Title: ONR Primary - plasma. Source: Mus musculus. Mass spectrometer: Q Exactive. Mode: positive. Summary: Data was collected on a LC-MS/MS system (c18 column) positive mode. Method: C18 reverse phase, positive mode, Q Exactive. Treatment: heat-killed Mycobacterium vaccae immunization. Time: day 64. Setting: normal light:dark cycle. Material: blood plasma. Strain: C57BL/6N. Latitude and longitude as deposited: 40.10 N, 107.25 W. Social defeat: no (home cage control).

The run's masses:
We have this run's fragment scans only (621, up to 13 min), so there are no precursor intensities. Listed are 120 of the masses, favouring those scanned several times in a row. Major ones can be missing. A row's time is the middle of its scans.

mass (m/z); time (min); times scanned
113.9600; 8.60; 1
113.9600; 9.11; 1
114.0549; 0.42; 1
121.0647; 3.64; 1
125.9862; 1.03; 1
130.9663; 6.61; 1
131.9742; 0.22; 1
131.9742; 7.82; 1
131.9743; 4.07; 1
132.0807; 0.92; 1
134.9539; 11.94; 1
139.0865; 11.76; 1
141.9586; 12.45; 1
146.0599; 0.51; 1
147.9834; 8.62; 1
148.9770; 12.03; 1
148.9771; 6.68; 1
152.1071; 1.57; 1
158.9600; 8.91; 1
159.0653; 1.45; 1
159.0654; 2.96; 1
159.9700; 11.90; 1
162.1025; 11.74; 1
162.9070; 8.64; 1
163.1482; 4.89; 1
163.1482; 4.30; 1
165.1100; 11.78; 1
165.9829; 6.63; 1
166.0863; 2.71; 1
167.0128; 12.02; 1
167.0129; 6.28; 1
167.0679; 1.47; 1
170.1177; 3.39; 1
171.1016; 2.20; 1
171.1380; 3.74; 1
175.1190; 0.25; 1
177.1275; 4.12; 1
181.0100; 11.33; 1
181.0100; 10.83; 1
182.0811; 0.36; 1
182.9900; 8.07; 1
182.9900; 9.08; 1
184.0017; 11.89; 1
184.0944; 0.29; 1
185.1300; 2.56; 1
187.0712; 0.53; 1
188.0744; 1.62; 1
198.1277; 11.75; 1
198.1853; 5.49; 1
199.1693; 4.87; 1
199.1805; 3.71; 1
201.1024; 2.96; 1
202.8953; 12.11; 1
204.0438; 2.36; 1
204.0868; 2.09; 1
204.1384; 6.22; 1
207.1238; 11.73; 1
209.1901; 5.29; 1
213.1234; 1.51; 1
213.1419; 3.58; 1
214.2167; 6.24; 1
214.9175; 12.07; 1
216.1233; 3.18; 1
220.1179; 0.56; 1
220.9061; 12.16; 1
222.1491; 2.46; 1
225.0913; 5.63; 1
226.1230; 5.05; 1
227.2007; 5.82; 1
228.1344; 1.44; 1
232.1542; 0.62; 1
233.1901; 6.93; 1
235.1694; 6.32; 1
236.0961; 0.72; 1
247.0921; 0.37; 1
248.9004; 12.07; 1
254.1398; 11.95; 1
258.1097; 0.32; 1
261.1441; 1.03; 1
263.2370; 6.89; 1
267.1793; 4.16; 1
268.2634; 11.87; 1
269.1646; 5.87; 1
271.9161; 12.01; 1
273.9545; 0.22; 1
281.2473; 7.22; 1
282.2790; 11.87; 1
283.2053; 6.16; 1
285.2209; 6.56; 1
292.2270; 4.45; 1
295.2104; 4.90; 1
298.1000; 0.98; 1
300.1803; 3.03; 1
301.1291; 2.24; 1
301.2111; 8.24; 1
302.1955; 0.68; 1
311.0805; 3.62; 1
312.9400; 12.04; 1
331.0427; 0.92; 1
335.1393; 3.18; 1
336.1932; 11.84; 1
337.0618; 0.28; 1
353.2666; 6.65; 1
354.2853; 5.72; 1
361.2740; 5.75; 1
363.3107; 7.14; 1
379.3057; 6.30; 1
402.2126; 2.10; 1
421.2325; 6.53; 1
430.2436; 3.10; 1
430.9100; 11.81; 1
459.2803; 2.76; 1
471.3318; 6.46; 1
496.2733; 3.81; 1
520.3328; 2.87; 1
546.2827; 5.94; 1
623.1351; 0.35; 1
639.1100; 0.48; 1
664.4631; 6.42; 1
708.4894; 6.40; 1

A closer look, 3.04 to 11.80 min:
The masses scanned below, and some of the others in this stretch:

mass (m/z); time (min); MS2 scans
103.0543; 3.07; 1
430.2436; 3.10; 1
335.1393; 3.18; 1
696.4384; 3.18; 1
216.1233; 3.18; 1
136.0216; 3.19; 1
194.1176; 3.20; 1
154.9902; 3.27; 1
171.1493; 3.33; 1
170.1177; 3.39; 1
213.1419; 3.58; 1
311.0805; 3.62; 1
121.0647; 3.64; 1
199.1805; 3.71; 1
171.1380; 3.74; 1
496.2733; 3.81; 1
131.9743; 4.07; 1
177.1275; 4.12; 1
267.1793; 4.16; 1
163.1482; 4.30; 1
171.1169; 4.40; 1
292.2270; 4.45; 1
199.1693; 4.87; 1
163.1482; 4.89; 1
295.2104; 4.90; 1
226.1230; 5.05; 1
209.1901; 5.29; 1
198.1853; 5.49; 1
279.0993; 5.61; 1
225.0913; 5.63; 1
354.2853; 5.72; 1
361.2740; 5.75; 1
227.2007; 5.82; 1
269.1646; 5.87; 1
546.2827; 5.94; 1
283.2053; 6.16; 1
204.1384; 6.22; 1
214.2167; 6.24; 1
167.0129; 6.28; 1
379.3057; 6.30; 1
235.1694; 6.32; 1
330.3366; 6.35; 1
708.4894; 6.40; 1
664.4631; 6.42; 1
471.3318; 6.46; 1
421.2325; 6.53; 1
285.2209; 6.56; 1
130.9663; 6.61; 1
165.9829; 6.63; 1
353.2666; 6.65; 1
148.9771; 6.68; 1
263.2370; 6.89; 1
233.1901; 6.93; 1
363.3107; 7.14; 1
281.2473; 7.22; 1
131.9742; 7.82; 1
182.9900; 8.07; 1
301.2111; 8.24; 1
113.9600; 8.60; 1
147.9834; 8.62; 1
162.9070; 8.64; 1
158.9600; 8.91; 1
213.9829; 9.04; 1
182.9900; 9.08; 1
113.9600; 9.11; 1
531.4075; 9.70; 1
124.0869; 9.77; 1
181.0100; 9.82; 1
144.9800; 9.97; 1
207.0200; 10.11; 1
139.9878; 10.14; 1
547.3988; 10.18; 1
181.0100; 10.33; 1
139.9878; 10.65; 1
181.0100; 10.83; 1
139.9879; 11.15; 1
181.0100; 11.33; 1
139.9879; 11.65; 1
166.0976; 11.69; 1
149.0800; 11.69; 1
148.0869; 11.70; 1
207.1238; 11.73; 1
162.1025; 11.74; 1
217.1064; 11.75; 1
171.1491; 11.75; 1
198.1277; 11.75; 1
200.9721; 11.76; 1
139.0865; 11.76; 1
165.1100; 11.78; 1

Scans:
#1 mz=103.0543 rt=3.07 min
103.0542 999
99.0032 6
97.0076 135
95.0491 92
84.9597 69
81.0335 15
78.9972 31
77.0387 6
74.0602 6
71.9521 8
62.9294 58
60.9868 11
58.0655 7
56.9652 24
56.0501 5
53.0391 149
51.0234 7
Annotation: Best ion formula, uncertain: C8H7+. Possibly formed in the source.

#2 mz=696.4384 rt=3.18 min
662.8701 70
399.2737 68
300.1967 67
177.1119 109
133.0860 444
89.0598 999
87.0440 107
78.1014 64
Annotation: [M+NH4]+ of C30H62O16, probably HO-PEG15-OH, OCCOCCOCCOCCOCCOCCOCCOCCOCCOCCOCCOCCOCCOCCOCCO. Confidence 0.88.
Fragment ions:
87.0440: C4H7O2+
89.0598: C4H9O2+ from *CCOCCO
133.0860: C6H13O3+ from *CCOCCOCCO
177.1119: C8H17O4+ from *CCOCCOCCOCCO
300.1967: C19H26NO2+
Possible structures for C30H62O16 [M+NH4]+ (probability):
HO-PEG15-OH, OCCOCCOCCOCCOCCOCCOCCOCCOCCOCCOCCOCCOCCOCCOCCO: 88%
something else: 12%

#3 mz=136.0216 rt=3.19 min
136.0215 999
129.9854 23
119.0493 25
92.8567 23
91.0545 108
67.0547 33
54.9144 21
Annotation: Best ion formula, uncertain: C7H6NS+.

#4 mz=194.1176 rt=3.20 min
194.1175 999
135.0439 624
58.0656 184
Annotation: [M]+ of C11H16NO2; best candidate, uncertain: (4-carboxyphenyl)methyl-trimethylazanium, C[N+](C)(C)Cc1ccc(C(=O)O)cc1. Confidence 0.58.
Fragment ions:
58.0656: C3H8N+
135.0439: C8H7O2+ (C3H9N lost)
194.1175: C11H16NO2+ precursor
Possible structures for C11H16NO2 [M]+ (probability):
(4-carboxyphenyl)methyl-trimethylazanium, C[N+](C)(C)Cc1ccc(C(=O)O)cc1: 58%
(3-carboxyphenyl)methyl-trimethylazanium, C[N+](C)(C)Cc1cccc(C(=O)O)c1: 6%
something else: 36%

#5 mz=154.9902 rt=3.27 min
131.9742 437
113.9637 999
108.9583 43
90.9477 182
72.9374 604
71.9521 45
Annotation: Reads as inorganic or metal-containing ion. Confidence 0.80.

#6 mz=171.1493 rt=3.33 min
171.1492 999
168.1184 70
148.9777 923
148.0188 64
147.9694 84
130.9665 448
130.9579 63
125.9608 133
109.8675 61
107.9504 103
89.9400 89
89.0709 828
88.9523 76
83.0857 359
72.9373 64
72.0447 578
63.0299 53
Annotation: Best ion formula, uncertain: C9H19N2O+. Confidence 0.86.
Fragment ions:
72.0447: C3H6NO+ (C6H13N lost)
83.0857: C6H11+ (C3H8N2O lost)
89.0709: C3H9N2O+ (C6H10 lost)
171.1492: C9H19N2O+ precursor

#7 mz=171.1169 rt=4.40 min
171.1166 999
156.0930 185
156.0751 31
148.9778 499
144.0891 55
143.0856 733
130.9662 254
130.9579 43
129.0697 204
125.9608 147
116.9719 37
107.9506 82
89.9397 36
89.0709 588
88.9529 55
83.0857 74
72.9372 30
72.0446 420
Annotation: Best ion formula, uncertain: C13H15+. The call may need more than this one scan.

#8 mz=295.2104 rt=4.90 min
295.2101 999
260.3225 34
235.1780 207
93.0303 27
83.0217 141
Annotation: Best ion formula, uncertain: C13H28N4NaO2+. Confidence 0.55.
Fragment ions:
93.0303: C4H6NaO+
235.1780: C12H24N2NaO+ (CH4N2O lost)
295.2101: C13H28N4NaO2+ precursor
Possible structures for C13H28N4O2 [M+Na]+ (probability):
Exametazime, CC(=NO)C(C)NCC(C)(C)CNC(C)C(C)=NO: 26%
something else: 74%

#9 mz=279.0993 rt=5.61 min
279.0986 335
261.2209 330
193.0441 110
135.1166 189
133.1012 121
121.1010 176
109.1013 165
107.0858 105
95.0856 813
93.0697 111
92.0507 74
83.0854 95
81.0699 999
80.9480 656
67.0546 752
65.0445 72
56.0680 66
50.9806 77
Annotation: Candidate ion formulas, none certain: C11H20O6P+, score 0.56; C16H16NaO3+, score 0.12. The first would be C11H19O6P as [M+H]+. Assuming C11H20O6P+: fragments: 135.1166 C10H15+, 133.1012 C10H13+, 121.1010 C9H13+, 109.1013 C8H13+, 107.0858 C8H11+, 95.0856 C7H11+, 93.0697 C7H9+, 83.0854 C6H11+, 81.0699 C6H9+, 67.0546 C5H7+.

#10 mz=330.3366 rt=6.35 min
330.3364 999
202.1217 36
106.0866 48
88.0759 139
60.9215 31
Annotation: The ion is C20H44NO2+. Confidence 1.00.
Fragment ions:
88.0759: C4H10NO+
106.0866: C4H12NO2+
330.3364: C20H44NO2+ precursor

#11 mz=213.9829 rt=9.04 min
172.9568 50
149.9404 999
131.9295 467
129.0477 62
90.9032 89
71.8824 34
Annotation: Reads as inorganic or metal-containing ion. Confidence 0.80.

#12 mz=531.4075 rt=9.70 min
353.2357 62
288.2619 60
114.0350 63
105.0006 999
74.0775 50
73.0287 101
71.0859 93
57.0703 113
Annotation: [M+H]+ of C30H58O5S; probably CCCCCCCCCCCCOC(=O)CCSCCC(=O)OCCCCCCC(O)CCCCC or a near isomer. Confidence 0.82. Likely class: Carboxylic acids and derivatives.
Fragment ions:
57.0703: C4H9+
71.0859: C5H11+
73.0287: C3H5O2+
105.0006: C3H5O2S+
353.2357: C17H37O5S+

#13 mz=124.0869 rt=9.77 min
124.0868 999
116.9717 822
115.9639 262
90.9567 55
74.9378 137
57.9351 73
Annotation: Best ion formula, uncertain: C6H10N3+. Some main peaks are unassigned, so the spectrum may be mixed.

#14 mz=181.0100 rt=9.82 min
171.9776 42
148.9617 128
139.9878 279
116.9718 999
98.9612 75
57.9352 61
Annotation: Reads as inorganic or metal-containing ion. Confidence 0.80.

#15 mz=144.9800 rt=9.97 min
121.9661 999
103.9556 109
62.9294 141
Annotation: Reads as inorganic or metal-containing ion. This scan alone may not settle the call. Confidence 0.78.

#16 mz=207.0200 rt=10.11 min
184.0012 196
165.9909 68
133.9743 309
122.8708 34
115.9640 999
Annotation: Reads as inorganic or metal-containing ion. This scan alone may not settle the call. Confidence 0.78.

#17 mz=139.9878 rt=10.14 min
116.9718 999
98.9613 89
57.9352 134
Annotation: Reads as inorganic or metal-containing ion. Confidence 0.80.

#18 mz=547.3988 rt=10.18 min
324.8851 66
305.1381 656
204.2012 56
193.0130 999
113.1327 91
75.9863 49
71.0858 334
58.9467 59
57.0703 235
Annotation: Likely formula C33H54O6 ([M+H]+, ion C33H55O6+). Confidence 0.99.
Fragment ions:
57.0703: C4H9+
71.0858: C5H11+
113.1327: C8H17+
193.0130: C9H5O5+
305.1381: C17H21O5+

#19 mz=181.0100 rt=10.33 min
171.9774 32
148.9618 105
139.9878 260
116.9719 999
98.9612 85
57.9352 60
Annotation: Reads as inorganic or metal-containing ion. Confidence 0.80.

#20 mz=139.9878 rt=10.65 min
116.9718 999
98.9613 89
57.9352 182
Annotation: Reads as inorganic or metal-containing ion. Confidence 0.80.

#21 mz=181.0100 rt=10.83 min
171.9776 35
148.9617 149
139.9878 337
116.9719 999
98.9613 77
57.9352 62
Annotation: Reads as inorganic or metal-containing ion. Confidence 0.80.

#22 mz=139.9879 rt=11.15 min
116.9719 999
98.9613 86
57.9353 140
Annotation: Reads as inorganic or metal-containing ion. Confidence 0.80.

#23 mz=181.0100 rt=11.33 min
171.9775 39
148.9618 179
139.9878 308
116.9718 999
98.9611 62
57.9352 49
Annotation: Reads as inorganic or metal-containing ion. Confidence 0.80.

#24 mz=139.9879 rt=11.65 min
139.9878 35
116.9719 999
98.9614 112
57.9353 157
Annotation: Reads as inorganic or metal-containing ion. Confidence 0.80.

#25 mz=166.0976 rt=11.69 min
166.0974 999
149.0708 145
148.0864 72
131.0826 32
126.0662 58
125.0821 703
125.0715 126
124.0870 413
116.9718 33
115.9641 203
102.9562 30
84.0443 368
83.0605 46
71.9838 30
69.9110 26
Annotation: The ion is C8H12N3O+. Confidence 1.00.
Fragment ions:
83.0605: C4H7N2+ (C4H5NO lost)
84.0443: C4H6NO+ (C4H6N2 lost)
124.0870: C6H10N3+ (C2H2O lost)
125.0715: C6H9N2O+ (C2H3N lost)
126.0662: C5H8N3O+ (C3H4 lost)
148.0864: C8H10N3+ (H2O lost)
149.0708: C8H9N2O+ (NH3 lost)
166.0974: C8H12N3O+ precursor

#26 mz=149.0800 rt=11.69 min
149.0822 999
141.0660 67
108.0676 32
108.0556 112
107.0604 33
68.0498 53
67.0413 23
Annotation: Fragments with one fitting formula: 68.0498 C4H6N+.

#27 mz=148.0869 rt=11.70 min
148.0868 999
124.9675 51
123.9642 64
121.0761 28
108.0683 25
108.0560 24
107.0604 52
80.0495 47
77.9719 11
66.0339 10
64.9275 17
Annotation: Best ion formula, uncertain: C8H10N3+. Confidence 0.85.
Fragment ions:
66.0339: C4H4N+ (C4H6N2 lost)
80.0495: C5H6N+ (C3H4N2 lost)
107.0604: C6H7N2+ (C2H3N lost)
108.0560: C5H6N3+ (C3H4 lost)
108.0683: C6H8N2+•
121.0761: C7H9N2+ (HCN lost)
148.0868: C8H10N3+ precursor

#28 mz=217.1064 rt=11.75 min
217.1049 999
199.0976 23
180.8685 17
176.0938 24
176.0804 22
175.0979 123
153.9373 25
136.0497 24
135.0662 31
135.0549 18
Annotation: Candidate ion formulas, none certain: C9H14N4NaO+, score 0.39.

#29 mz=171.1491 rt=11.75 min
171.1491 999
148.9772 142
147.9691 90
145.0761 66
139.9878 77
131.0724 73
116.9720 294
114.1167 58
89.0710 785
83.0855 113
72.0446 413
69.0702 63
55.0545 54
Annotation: [M+H]+ of C9H18N2O; best candidate, uncertain: 3-Cyclohexyl-1,1-dimethylurea, CN(C)C(=O)NC1CCCCC1. Confidence 0.57.
Fragment ions:
55.0545: C4H7+
69.0702: C5H9+
72.0446: C3H6NO+ (C6H13N lost)
83.0855: C6H11+ (C3H8N2O lost)
89.0710: C3H9N2O+ (C6H10 lost)
171.1491: C9H19N2O+ precursor
Possible structures for C9H18N2O [M+H]+ (probability):
3-Cyclohexyl-1,1-dimethylurea, CN(C)C(=O)NC1CCCCC1: 57%
something else: 43%

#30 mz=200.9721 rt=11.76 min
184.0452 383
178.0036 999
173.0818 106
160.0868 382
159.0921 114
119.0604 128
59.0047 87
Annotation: Reads as inorganic or metal-containing ion. This scan alone may not settle the call. Confidence 0.78.

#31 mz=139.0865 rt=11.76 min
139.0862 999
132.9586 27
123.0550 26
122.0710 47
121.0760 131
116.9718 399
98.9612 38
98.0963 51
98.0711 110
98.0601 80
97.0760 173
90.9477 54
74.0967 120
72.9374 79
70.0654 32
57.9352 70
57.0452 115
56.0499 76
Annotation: Best ion formula, uncertain: C7H11N2O+. This scan alone may not settle the call.

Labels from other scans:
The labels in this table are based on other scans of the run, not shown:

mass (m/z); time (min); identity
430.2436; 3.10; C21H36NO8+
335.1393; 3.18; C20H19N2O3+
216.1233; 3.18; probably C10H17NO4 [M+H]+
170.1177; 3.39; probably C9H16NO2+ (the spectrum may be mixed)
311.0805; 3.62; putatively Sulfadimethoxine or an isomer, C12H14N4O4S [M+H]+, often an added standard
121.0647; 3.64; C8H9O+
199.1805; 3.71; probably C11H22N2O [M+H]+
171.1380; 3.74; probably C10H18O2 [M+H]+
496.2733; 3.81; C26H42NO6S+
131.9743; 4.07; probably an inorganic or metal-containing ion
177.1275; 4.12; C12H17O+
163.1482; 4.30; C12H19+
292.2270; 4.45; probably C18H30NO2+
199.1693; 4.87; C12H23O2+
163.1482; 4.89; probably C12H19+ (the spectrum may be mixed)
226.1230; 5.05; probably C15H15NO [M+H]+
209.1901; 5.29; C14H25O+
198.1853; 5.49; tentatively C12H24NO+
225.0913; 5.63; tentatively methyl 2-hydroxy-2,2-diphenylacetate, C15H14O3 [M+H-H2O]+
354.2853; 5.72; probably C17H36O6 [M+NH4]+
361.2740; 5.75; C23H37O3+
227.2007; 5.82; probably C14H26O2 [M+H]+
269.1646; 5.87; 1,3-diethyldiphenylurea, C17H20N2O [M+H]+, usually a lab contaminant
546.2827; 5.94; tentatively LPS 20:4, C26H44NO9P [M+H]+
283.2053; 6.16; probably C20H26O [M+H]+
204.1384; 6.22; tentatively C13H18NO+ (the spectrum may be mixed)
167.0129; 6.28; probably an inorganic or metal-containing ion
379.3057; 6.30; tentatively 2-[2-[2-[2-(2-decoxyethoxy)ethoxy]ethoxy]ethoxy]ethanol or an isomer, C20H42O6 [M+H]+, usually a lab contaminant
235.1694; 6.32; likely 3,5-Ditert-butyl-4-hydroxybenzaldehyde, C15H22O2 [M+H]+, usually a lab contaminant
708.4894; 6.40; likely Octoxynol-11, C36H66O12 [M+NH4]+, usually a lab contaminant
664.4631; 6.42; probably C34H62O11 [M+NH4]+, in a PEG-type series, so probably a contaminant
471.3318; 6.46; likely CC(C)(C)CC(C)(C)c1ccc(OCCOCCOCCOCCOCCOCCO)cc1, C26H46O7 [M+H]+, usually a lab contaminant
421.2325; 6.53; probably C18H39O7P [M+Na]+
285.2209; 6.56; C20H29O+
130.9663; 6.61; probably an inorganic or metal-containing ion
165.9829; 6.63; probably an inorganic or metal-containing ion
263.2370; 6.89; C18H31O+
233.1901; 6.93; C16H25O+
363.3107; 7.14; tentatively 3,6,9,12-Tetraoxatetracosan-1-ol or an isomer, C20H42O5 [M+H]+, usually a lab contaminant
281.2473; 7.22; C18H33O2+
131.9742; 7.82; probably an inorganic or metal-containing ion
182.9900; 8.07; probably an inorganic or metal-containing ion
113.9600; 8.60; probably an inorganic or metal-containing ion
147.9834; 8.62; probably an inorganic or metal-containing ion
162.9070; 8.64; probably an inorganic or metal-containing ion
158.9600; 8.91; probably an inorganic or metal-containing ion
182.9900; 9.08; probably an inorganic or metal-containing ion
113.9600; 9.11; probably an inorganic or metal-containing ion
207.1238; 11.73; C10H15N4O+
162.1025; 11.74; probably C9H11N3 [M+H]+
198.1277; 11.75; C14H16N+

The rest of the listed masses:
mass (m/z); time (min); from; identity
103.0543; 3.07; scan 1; tentatively C8H7+
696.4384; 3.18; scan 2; likely HO-PEG15-OH, C30H62O16 [M+NH4]+, usually a lab contaminant
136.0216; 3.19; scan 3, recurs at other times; tentatively C7H6NS+ (perhaps background, or a peak's tail)
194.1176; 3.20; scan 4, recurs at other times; tentatively (4-carboxyphenyl)methyl-trimethylazanium, C11H16NO2 [M]+, usually a lab contaminant (perhaps background, or a peak's tail)
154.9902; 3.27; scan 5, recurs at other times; probably an inorganic or metal-containing ion (perhaps background, or a peak's tail)
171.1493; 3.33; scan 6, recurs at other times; tentatively C9H19N2O+ (perhaps background, or a peak's tail)
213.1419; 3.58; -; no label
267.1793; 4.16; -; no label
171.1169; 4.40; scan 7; tentatively C13H15+
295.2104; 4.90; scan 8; tentatively C13H28N4NaO2+
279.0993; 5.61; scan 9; no label
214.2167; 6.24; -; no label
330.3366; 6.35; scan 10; C20H44NO2+
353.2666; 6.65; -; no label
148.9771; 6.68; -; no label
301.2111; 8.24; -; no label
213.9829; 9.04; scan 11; probably an inorganic or metal-containing ion
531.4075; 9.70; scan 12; likely CCCCCCCCCCCCOC(=O)CCSCCC(=O)OCCCCCCC(O)CCCCC or an isomer, C30H58O5S [M+H]+, usually a lab contaminant
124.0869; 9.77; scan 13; tentatively C6H10N3+ (the spectrum may be mixed)
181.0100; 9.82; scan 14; probably an inorganic or metal-containing ion
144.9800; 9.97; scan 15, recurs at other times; probably an inorganic or metal-containing ion (perhaps background, or a peak's tail)
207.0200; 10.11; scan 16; probably an inorganic or metal-containing ion
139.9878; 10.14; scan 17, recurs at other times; probably an inorganic or metal-containing ion (perhaps background, or a peak's tail)
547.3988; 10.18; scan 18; probably C33H54O6 [M+H]+
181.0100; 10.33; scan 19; probably an inorganic or metal-containing ion
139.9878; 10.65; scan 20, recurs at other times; probably an inorganic or metal-containing ion (perhaps background, or a peak's tail)
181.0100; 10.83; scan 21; probably an inorganic or metal-containing ion
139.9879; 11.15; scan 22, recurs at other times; probably an inorganic or metal-containing ion (perhaps background, or a peak's tail)
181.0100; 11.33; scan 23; probably an inorganic or metal-containing ion
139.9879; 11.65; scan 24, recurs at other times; probably an inorganic or metal-containing ion (perhaps background, or a peak's tail)
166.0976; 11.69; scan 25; C8H12N3O+
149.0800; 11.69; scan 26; no label
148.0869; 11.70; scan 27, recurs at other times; tentatively C8H10N3+ (perhaps background, or a peak's tail)
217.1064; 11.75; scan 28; no label
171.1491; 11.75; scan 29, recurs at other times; tentatively 3-Cyclohexyl-1,1-dimethylurea, C9H18N2O [M+H]+ (perhaps background, or a peak's tail)
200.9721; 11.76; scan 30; probably an inorganic or metal-containing ion
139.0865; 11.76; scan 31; tentatively C7H11N2O+
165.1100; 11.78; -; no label